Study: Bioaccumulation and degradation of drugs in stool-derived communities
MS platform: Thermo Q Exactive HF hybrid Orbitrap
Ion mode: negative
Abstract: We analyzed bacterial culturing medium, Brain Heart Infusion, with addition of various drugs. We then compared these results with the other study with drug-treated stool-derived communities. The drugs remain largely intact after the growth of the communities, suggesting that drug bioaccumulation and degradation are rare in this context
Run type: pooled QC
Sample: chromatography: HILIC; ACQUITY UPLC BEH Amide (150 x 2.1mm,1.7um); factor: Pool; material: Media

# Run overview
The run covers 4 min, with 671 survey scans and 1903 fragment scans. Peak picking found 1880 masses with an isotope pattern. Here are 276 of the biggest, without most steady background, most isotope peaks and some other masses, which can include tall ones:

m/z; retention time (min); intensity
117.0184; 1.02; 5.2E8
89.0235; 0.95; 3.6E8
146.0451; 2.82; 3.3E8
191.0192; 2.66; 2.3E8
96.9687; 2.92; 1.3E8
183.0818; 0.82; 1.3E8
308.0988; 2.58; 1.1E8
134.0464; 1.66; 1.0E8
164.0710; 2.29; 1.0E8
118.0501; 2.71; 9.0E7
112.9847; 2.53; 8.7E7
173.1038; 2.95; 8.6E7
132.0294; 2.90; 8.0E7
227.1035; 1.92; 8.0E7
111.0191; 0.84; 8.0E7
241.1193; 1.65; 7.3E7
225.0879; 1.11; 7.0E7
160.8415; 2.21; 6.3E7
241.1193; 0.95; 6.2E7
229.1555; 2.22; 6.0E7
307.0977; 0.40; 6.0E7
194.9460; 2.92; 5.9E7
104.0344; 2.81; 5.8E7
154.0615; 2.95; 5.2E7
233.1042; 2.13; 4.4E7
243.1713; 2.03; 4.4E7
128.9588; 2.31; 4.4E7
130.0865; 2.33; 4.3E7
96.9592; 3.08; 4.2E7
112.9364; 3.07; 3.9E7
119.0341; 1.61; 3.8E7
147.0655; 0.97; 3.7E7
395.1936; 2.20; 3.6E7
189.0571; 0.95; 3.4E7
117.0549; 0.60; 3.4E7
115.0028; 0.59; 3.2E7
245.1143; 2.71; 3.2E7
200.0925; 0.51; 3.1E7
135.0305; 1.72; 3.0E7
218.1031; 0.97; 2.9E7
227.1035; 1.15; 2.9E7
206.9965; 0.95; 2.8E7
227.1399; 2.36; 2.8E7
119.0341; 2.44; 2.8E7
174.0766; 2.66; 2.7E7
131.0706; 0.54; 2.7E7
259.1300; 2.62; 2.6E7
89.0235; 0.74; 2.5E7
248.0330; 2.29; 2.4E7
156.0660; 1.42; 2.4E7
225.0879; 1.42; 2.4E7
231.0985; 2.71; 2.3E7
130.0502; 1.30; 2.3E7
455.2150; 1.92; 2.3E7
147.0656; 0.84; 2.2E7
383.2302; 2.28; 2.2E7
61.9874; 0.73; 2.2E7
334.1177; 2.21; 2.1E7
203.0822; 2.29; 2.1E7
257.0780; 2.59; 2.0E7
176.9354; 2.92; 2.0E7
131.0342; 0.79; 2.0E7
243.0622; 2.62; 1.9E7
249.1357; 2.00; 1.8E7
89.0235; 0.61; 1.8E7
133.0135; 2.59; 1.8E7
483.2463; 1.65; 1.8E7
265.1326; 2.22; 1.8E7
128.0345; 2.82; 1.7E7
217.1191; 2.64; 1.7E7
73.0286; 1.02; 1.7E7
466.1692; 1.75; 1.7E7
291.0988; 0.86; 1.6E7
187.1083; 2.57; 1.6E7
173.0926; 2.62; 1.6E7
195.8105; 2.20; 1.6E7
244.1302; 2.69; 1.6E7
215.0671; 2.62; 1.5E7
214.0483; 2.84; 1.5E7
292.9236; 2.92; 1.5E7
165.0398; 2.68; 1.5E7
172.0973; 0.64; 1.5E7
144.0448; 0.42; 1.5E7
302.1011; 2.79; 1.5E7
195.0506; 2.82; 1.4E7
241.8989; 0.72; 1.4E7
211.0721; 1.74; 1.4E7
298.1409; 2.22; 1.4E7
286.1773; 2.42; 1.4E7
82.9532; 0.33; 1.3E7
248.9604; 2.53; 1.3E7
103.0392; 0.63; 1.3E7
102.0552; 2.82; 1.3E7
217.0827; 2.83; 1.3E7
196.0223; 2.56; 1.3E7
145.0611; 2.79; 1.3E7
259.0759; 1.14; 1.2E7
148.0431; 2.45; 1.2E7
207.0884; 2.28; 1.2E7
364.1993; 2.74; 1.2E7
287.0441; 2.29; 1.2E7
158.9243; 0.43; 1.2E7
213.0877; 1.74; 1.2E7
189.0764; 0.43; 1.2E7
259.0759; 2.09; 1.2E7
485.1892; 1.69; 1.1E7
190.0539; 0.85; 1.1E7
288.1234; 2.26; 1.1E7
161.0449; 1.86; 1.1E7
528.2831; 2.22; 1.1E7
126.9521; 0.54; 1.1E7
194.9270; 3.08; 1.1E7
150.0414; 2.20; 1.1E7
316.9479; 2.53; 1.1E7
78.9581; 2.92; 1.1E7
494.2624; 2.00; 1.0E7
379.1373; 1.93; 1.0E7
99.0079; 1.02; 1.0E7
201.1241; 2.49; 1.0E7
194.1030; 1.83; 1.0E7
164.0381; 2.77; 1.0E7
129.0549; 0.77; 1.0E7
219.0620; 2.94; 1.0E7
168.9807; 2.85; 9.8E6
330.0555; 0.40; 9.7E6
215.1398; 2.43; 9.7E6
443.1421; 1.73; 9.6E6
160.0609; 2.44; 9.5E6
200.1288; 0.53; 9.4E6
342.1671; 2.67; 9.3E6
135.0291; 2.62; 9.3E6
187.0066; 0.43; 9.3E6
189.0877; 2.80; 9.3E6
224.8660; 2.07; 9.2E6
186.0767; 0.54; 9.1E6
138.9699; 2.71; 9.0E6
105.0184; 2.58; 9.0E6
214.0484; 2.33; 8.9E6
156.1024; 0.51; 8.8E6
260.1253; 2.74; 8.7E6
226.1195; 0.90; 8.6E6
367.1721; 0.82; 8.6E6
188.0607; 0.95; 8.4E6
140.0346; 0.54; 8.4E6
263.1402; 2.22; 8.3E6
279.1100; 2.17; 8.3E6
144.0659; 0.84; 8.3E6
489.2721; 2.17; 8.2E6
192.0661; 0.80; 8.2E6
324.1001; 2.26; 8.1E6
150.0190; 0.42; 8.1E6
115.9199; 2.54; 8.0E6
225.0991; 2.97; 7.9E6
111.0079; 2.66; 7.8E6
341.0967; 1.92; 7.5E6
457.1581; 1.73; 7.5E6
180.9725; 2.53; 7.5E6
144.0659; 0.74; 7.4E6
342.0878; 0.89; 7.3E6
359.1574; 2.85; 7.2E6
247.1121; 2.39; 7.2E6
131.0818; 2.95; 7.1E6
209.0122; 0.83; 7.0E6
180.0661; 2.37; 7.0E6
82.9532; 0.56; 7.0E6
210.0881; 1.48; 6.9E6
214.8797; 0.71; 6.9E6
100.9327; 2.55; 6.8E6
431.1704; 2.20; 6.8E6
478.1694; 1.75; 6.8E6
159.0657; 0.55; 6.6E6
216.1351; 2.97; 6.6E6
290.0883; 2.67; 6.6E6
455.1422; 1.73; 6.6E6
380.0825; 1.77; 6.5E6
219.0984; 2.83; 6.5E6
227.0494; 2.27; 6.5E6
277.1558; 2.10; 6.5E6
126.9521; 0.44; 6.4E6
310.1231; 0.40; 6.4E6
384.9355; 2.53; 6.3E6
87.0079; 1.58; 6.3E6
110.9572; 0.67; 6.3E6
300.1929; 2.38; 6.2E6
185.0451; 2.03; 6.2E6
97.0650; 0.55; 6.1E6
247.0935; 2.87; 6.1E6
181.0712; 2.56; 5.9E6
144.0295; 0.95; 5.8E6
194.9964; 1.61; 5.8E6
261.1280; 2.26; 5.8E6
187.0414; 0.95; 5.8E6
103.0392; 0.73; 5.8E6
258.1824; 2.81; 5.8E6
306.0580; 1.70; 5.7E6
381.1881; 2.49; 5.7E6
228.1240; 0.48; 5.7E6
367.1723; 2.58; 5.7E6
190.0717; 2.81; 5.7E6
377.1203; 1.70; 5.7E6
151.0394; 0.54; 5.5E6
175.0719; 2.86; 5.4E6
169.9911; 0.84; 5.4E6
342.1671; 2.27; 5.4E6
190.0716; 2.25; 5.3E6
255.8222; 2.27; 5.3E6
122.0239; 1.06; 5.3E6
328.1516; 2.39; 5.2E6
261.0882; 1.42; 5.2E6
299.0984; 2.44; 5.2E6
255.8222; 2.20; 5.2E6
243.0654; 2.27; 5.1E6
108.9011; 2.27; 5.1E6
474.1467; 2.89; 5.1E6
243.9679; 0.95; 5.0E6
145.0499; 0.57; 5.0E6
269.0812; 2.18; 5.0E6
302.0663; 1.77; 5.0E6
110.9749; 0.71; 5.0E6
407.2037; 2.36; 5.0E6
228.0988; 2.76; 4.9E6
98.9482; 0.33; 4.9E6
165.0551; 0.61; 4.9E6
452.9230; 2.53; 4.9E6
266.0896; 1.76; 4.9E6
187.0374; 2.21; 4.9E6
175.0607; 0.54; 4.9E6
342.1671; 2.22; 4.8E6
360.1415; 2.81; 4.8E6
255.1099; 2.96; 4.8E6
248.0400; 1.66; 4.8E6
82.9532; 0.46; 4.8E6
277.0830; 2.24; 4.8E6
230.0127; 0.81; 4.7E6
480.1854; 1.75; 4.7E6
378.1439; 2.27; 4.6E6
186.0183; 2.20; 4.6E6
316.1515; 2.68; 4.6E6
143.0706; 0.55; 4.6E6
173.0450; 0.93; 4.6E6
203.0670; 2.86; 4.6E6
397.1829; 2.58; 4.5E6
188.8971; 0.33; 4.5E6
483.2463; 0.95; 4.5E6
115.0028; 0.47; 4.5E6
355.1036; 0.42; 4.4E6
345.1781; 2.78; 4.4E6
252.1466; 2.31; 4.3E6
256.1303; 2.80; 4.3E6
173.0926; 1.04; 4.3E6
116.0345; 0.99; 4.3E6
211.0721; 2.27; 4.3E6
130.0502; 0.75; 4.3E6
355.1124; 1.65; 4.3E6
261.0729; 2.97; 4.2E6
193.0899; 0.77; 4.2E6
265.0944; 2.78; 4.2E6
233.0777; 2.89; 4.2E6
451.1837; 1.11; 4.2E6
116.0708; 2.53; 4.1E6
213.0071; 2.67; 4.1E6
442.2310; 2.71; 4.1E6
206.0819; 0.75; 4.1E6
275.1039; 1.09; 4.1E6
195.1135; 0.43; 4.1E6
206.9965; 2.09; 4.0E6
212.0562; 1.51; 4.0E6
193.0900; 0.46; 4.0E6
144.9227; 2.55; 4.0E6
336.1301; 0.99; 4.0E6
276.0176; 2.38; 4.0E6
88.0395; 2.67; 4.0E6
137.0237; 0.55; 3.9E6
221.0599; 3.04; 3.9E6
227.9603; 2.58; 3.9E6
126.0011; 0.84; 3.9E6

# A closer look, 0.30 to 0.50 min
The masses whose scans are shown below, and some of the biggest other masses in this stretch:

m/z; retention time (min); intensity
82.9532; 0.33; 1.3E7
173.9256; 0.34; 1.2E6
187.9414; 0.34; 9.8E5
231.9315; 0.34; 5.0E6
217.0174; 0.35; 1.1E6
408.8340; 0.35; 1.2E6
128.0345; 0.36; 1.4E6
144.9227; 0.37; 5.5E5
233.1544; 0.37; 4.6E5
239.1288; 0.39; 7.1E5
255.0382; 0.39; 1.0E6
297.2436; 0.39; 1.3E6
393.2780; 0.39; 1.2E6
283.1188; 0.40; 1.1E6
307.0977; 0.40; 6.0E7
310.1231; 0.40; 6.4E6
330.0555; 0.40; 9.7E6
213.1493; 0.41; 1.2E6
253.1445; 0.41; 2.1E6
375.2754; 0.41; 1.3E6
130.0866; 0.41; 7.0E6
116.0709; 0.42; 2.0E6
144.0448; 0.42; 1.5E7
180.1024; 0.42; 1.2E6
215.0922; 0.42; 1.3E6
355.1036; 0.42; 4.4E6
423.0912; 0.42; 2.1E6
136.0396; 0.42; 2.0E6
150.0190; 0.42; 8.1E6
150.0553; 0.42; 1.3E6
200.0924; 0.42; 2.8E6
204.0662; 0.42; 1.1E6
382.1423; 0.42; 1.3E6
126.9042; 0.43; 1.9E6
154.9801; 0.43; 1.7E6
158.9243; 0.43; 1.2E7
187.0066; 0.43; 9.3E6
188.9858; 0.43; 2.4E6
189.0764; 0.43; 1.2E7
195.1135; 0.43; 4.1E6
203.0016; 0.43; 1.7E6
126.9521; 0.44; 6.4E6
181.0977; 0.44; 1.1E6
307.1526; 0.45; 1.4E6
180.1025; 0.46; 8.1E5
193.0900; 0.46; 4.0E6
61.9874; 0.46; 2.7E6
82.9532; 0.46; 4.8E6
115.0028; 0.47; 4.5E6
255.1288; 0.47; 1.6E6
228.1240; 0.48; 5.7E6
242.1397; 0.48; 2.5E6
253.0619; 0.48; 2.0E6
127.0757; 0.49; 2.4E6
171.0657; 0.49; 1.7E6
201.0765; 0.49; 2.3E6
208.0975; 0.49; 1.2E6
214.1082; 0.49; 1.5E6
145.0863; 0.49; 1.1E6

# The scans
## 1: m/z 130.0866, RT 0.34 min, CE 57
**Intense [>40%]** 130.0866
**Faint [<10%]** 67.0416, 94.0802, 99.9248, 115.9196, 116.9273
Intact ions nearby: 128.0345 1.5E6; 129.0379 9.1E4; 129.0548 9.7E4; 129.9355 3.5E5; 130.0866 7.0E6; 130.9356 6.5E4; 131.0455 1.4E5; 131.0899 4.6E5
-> Best ion formula, uncertain: C6H12NO2-. Possibly formed in the source.

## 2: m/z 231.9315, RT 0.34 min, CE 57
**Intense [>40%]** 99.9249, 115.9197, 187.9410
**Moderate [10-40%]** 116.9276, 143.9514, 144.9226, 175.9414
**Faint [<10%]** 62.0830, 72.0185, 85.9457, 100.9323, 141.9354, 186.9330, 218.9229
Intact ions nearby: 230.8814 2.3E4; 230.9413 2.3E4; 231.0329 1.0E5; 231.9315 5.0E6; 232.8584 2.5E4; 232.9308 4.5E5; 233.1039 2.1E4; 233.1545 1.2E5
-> Reads as inorganic or metal-containing ion. Estimated probability 0.80.

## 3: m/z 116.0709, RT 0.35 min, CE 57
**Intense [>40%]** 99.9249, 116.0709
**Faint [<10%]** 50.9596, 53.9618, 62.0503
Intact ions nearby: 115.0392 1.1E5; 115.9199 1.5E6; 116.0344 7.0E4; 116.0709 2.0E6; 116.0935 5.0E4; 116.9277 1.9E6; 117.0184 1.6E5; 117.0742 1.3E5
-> Ion formula C5H10NO2-; adduct and structure open. This scan alone may not settle the call.

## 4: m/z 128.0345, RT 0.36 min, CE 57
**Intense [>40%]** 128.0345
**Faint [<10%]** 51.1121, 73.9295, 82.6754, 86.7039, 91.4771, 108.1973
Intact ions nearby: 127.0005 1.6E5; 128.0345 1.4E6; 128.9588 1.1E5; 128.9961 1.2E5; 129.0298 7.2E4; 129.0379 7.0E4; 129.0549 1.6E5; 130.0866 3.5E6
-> Best ion formula, uncertain: C5H6NO3-. This scan alone may not settle the call.

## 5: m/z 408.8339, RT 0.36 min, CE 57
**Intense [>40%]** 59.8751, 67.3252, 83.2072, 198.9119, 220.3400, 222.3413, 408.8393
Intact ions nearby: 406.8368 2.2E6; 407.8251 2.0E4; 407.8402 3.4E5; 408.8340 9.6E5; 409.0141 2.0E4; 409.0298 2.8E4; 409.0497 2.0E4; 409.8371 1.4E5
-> Reads as inorganic or metal-containing ion. This scan alone may not settle the call. Estimated probability 0.78.

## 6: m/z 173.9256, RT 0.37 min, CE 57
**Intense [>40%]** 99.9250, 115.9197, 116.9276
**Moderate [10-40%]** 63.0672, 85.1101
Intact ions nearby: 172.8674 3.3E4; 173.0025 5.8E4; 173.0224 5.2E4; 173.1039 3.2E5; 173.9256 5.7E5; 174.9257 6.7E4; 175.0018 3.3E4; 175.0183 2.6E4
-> Reads as metal adduct ion. Estimated probability 0.86.

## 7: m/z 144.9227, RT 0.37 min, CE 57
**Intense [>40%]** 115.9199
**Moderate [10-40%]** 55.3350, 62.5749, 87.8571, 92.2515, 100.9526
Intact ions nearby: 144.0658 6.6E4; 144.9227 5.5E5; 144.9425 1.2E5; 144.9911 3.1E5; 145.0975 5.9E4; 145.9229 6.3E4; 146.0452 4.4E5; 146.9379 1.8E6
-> Reads as inorganic or metal-containing ion. This scan alone may not settle the call. Estimated probability 0.76. The spectrum may be mixed.

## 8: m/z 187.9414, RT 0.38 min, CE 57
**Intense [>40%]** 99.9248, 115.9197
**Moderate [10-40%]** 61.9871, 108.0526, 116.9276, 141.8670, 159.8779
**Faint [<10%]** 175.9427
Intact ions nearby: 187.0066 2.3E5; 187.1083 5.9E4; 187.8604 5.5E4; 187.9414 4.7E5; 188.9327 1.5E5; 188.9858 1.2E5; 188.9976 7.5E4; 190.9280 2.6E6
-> Reads as inorganic or metal-containing ion. Estimated probability 0.80.

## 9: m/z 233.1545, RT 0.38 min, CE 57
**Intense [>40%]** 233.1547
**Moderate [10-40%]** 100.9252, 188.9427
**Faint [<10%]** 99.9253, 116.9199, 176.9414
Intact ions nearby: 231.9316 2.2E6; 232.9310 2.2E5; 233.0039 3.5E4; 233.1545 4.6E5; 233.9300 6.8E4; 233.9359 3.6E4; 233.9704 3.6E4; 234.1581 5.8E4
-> Best ion formula, uncertain: C15H21O2-.

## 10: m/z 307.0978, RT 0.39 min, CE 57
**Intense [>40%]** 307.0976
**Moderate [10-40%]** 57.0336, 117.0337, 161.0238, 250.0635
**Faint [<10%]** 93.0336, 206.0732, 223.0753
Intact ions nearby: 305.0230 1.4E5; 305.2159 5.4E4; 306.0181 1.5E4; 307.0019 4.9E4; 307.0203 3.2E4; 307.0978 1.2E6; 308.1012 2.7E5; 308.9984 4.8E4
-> Likely formula C19H16O4 ([M-H]-, ion C19H15O4-). Estimated probability 1.00. Class: Coumarins and derivatives.
Annotated peaks:
- m/z 57.0336 C3H5O-
- m/z 117.0337 C8H5O- (C11H10O3 lost)
- m/z 161.0238 C9H5O3- (C10H10O lost)
- m/z 223.0753 C15H11O2- (C4H4O2 lost)
- m/z 250.0635 C16H10O3-•
- m/z 307.0976 C19H15O4- (precursor)

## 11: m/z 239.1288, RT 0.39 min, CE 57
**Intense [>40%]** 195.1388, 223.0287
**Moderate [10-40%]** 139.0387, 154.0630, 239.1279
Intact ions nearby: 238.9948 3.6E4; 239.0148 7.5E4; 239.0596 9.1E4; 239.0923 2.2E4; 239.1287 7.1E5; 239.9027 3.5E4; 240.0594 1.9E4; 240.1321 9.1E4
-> Likely formula C13H20O4 ([M-H]-, ion C13H19O4-). This scan alone may not settle the call. Estimated probability 0.92.
Structure candidates for C13H20O4 [M-H]-, most likely first:
- CC(C)CC(=O)C1=C(O)C(CC(C)C)OC1=O (0.18)
- something else (0.82)
Annotated peaks:
- m/z 139.0387 C7H7O3- (C6H12O lost)
- m/z 154.0630 C8H10O3-•
- m/z 195.1388 C12H19O2- (CO2 lost)
- m/z 239.1279 C13H19O4- (precursor)

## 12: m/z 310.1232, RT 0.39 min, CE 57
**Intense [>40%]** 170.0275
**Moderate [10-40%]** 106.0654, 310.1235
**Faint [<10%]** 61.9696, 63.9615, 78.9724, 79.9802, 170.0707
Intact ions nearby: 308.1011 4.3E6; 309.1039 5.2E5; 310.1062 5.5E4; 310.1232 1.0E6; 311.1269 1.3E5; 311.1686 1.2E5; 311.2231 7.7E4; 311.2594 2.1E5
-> Putatively tolazamide (C14H21N3O3S, [M-H]-): Cc1ccc(S(=O)(=O)NC(=O)NN2CCCCCC2)cc1 Regioisomers cannot be ruled out by MS2. Compound class: Benzene and substituted derivatives.
Annotated peaks:
- m/z 106.0654 C7H8N-
- m/z 170.0275 C7H8NO2S- (*NS(=O)(=O)c1ccc(C)cc1)
- m/z 310.1235 C14H20N3O3S- (precursor)

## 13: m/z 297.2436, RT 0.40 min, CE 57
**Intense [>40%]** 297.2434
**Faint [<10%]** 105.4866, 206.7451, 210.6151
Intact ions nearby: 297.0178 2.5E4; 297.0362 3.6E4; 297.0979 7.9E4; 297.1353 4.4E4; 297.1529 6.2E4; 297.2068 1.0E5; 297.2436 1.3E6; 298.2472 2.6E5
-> Best ion formula, uncertain: C18H33O3-. This scan alone may not settle the call.

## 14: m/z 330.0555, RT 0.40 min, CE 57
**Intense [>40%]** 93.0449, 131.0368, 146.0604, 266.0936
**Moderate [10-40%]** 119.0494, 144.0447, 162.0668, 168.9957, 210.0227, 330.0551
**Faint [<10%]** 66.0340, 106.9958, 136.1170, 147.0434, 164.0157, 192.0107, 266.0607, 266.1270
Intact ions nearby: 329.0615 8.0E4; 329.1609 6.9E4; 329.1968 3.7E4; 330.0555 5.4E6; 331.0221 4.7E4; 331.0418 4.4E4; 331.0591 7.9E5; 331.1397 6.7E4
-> Neutral formula C15H13N3O4S ([M-H]-); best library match Piroxicam, SMILES CN1C(C(=O)Nc2ccccn2)=C(O)c2ccccc2S1(=O)=O. Ambiguous: CN1C(C(=O)Nc2ccccn2)C(=O)c2ccccc2S1(=O)=O fits too. Class: Benzothiazines.
Annotated peaks:
- m/z 66.0340 C4H4N-
- m/z 93.0449 C5H5N2-
- m/z 119.0494 C8H7O-
- m/z 131.0368 C8H5NO-•
- m/z 144.0447 C9H6NO- (C6H6N2O3S lost)
- m/z 146.0604 C9H8NO- (C6H4N2O3S lost)
- m/z 147.0434 C9H7O2- (C6H5N3O2S lost)
- m/z 162.0668 C8H8N3O- (C7H4O3S lost)
- m/z 164.0157 C8H6NOS- (C7H6N2O3 lost)
- m/z 168.9957 C7H5O3S- (C8H7N3O lost)
- m/z 192.0107 C9H6NO2S- (C6H6N2O2 lost)
- m/z 210.0227 C9H8NO3S- (C6H4N2O lost)
- m/z 266.0936 C15H12N3O2- (O2S lost)
- m/z 330.0551 C15H12N3O4S- (precursor)

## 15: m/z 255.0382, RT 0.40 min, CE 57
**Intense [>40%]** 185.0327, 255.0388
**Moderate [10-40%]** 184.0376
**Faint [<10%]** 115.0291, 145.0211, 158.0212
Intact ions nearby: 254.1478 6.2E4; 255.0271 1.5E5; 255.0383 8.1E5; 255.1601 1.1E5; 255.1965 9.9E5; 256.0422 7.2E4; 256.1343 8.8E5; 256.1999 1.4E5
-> Likely formula C11H7F3N2O2 ([M-H]-, ion C11H6F3N2O2-). Estimated probability 0.99. Class: Benzene and substituted derivatives.
Structure candidates for C11H7F3N2O2 [M-H]-, most likely first:
- N-[4-cyano-3-(trifluoromethyl)phenyl]-2-oxopropanamide, CC(=O)C(=O)Nc1ccc(C#N)c(C(F)(F)F)c1 (0.24)
- something else (0.76)
Annotated peaks:
- m/z 184.0376 C9H5F3N- (C2HNO2 lost)
- m/z 185.0327 C8H4F3N2- (C3H2O2 lost)
- m/z 255.0388 C11H6F3N2O2- (precursor)

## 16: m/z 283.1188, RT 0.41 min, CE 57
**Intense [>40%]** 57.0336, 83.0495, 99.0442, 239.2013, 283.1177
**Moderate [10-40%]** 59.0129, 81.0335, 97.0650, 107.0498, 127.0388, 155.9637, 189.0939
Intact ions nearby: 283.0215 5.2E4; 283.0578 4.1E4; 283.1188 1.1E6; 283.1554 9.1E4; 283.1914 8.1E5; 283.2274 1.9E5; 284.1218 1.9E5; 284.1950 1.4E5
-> Ion formula C14H19O6-; adduct and structure open. Estimated probability 0.99.
Structure candidates for C14H20O6 [M-H]-, most likely first:
- Clonostachydiol, CC1CCC(O)C=CC(=O)OC(C)C(O)C=CC(=O)O1 (0.18)
- 10-epi-colletodiol, CC1CC=CC(=O)OC(C)CC(O)C(O)C=CC(=O)O1 (0.04)
- something else (0.78)
Annotated peaks:
- m/z 57.0336 C3H5O-
- m/z 59.0129 C2H3O2-
- m/z 81.0335 C5H5O-
- m/z 83.0495 C5H7O-
- m/z 97.0650 C6H9O- (C8H10O5 lost)
- m/z 99.0442 C5H7O2- (C9H12O4 lost)
- m/z 107.0498 C7H7O- (C7H12O5 lost)
- m/z 127.0388 C6H7O3- (C8H12O3 lost)
- m/z 283.1177 C14H19O6- (precursor)

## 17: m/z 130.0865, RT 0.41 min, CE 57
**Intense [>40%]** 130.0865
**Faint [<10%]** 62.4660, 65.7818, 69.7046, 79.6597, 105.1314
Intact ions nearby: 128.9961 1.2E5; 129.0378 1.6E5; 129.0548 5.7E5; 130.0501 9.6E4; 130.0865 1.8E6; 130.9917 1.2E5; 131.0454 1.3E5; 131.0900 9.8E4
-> Best ion formula, uncertain: C6H12NO2-. This scan alone may not settle the call.

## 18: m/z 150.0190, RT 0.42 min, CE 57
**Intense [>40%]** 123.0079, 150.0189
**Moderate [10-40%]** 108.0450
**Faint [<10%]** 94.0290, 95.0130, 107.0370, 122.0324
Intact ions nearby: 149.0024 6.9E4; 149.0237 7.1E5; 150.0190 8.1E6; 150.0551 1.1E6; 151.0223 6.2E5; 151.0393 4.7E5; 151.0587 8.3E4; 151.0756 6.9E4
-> Best ion formula, uncertain: C7H4NO3-. Estimated probability 0.52.
Structure candidates for C7H5NO3 [M-H]-, most likely first:
- N-(3,6-dioxocyclohexa-1,4-dien-1-yl)formamide, O=CNC1=CC(=O)C=CC1=O (0.07)
- 1,3-benzoxazole-4,7-diol, Oc1ccc(O)c2ocnc12 (0.06)
- O=CNC1=CC(=O)C(=O)C=C1 (in silico) (0.05)
- 1,3-benzoxazole-6,7-diol, Oc1ccc2ncoc2c1O (0.03)
- something else (0.79)
Annotated peaks:
- m/z 94.0290 C5H4NO- (C2O2 lost)
- m/z 95.0130 C5H3O2- (C2HNO lost)
- m/z 150.0189 C7H4NO3- (precursor)

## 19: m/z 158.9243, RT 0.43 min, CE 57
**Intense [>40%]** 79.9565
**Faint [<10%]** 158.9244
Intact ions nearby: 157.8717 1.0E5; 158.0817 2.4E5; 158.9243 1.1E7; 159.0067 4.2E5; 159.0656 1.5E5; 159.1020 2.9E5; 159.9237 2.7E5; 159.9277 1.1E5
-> Likely (sulfodisulfanyl)methane, CSSS(=O)(=O)O (CH4O3S3, [M-H]-). This scan alone may not settle the call. Estimated probability 0.74.
Structure candidates for CH4O3S3 [M-H]-, most likely first:
- (sulfodisulfanyl)methane, CSSS(=O)(=O)O (0.74)
- something else (0.26)

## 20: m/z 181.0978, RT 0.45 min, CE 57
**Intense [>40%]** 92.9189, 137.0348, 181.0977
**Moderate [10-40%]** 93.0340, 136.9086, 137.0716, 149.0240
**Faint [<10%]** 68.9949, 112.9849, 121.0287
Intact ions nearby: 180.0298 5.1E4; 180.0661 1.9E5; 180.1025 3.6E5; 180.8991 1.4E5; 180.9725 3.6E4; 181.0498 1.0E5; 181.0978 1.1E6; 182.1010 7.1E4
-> Likely formula C9H14N2O2 ([M-H]-, ion C9H13N2O2-). Estimated probability 0.75.
Structure candidates for C9H14N2O2 [M-H]-, most likely first:
- 5-pentan-2-yl-1H-pyrimidine-2,4-dione, CCCC(C)c1c[nH]c(=O)[nH]c1=O (0.26)
- CCC1(CC)C(=O)NC(=O)N=C1C (in silico) (0.07)
- 6-methyl-5-(2-methylpropyl)-1H-pyrimidine-2,4-dione, Cc1[nH]c(=O)[nH]c(=O)c1CC(C)C (0.05)
- 5,5-diethyl-2-methyl-1H-pyrimidine-4,6-dione, CCC1(CC)C(=O)N=C(C)NC1=O (0.03)
- something else (0.59)
Annotated peaks:
- m/z 93.0340 C6H5O- (C3H8N2O lost)
- m/z 121.0287 C7H5O2- (C2H8N2 lost)
- m/z 137.0348 C6H5N2O2- (C3H8 lost)
- m/z 137.0716 C7H9N2O- (C2H4O lost)
- m/z 181.0977 C9H13N2O2- (precursor)

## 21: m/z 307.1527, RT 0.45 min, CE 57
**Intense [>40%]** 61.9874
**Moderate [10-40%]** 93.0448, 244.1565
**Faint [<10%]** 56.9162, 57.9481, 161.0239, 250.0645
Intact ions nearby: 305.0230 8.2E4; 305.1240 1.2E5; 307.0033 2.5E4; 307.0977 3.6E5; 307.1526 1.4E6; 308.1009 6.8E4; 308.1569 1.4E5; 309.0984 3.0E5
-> Unknown.

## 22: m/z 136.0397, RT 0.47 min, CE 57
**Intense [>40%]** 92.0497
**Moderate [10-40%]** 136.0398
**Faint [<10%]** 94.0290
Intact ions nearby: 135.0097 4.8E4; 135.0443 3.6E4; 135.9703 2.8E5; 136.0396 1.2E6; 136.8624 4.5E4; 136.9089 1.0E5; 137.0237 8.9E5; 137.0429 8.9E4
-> Likely formula C7H7NO2 ([M-H]-, ion C7H6NO2-). Estimated probability 0.87.
Annotated peaks:
- m/z 92.0497 C6H6N- (CO2 lost)
- m/z 94.0290 C5H4NO- (C2H2O lost)
- m/z 136.0398 C7H6NO2- (precursor)

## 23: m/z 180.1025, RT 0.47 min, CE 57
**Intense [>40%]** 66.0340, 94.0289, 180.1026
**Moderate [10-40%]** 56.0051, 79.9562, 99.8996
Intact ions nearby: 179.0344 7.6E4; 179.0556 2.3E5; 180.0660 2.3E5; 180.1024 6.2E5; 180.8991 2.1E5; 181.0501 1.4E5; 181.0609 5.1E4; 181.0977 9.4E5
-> Likely formula C10H15NO2 ([M-H]-, ion C10H14NO2-). Estimated probability 0.83.
Structure candidates for C10H15NO2 [M-H]-, most likely first:
- (3-methyloxolan-2-yl)-(1H-pyrrol-2-yl)methanol, CC1CCOC1C(O)c1ccc[nH]1 (0.08)
- Phlebopine A, CC(C)Cn1c(C=O)ccc1CO (0.04)
- (5-methyloxolan-2-yl)-(1H-pyrrol-3-yl)methanol, CC1CCC(C(O)c2cc[nH]c2)O1 (0.03)
- something else (0.85)
Annotated peaks:
- m/z 66.0340 C4H4N- (C6H10O2 lost)
- m/z 94.0289 C5H4NO- (C5H10O lost)
- m/z 180.1026 C10H14NO2- (precursor)

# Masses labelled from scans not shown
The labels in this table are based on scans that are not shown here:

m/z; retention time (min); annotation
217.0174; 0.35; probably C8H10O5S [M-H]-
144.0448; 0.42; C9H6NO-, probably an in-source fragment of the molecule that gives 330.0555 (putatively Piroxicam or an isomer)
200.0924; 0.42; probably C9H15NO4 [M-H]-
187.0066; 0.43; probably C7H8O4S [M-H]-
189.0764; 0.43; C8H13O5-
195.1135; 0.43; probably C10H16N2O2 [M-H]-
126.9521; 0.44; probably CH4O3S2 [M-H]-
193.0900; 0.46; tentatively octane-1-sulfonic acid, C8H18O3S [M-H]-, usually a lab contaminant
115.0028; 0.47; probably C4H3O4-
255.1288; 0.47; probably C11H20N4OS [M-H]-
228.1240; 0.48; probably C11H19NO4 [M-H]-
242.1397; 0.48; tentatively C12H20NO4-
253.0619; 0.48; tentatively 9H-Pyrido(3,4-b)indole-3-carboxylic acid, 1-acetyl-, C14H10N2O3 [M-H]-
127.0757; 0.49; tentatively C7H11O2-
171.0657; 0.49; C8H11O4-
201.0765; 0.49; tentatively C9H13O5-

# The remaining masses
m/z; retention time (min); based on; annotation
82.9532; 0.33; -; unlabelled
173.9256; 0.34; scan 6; probably a metal adduct ion
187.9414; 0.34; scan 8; probably an inorganic or metal-containing ion
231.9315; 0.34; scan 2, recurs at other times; probably an inorganic or metal-containing ion (perhaps background, or a peak's tail)
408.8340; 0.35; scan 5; probably an inorganic or metal-containing ion
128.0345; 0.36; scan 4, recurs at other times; tentatively C5H6NO3- (perhaps background, or a peak's tail)
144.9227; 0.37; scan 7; probably an inorganic or metal-containing ion
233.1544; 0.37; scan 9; tentatively C15H21O2-
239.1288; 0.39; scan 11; probably C13H20O4 [M-H]-
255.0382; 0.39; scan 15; probably C11H7F3N2O2 [M-H]-
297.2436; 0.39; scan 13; tentatively C18H33O3-
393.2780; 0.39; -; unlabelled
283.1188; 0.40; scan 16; C14H19O6-
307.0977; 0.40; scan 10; probably C19H16O4 [M-H]-
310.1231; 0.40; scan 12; putatively tolazamide, C14H21N3O3S [M-H]-
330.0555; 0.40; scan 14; putatively Piroxicam or an isomer, C15H13N3O4S [M-H]-
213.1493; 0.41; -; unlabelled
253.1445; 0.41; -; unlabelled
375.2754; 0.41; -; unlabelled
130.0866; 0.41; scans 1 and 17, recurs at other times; tentatively C6H12NO2- (perhaps background, or a peak's tail)
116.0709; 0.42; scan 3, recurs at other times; probably C5H10NO2- (perhaps background, or a peak's tail)
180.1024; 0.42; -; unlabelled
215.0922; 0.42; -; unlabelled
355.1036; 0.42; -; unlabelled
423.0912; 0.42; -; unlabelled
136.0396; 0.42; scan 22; probably C7H7NO2 [M-H]-
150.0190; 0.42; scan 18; tentatively C7H4NO3-
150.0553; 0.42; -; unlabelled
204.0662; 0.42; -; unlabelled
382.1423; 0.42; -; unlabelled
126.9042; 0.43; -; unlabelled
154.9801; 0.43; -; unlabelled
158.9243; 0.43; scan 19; likely (sulfodisulfanyl)methane, CH4O3S3 [M-H]-
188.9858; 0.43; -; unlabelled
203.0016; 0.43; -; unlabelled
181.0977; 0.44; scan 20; probably C9H14N2O2 [M-H]-
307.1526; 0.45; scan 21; unlabelled
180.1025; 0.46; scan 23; probably C10H15NO2 [M-H]-
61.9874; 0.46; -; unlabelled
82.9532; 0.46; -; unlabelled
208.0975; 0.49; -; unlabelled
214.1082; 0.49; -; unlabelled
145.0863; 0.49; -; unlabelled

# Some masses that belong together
- At 0.40 min, 2 masses probably come from one molecule, putatively Piroxicam or an isomer (C15H13N3O4S): 330.0555 [M-H]- and 144.0448 fragment.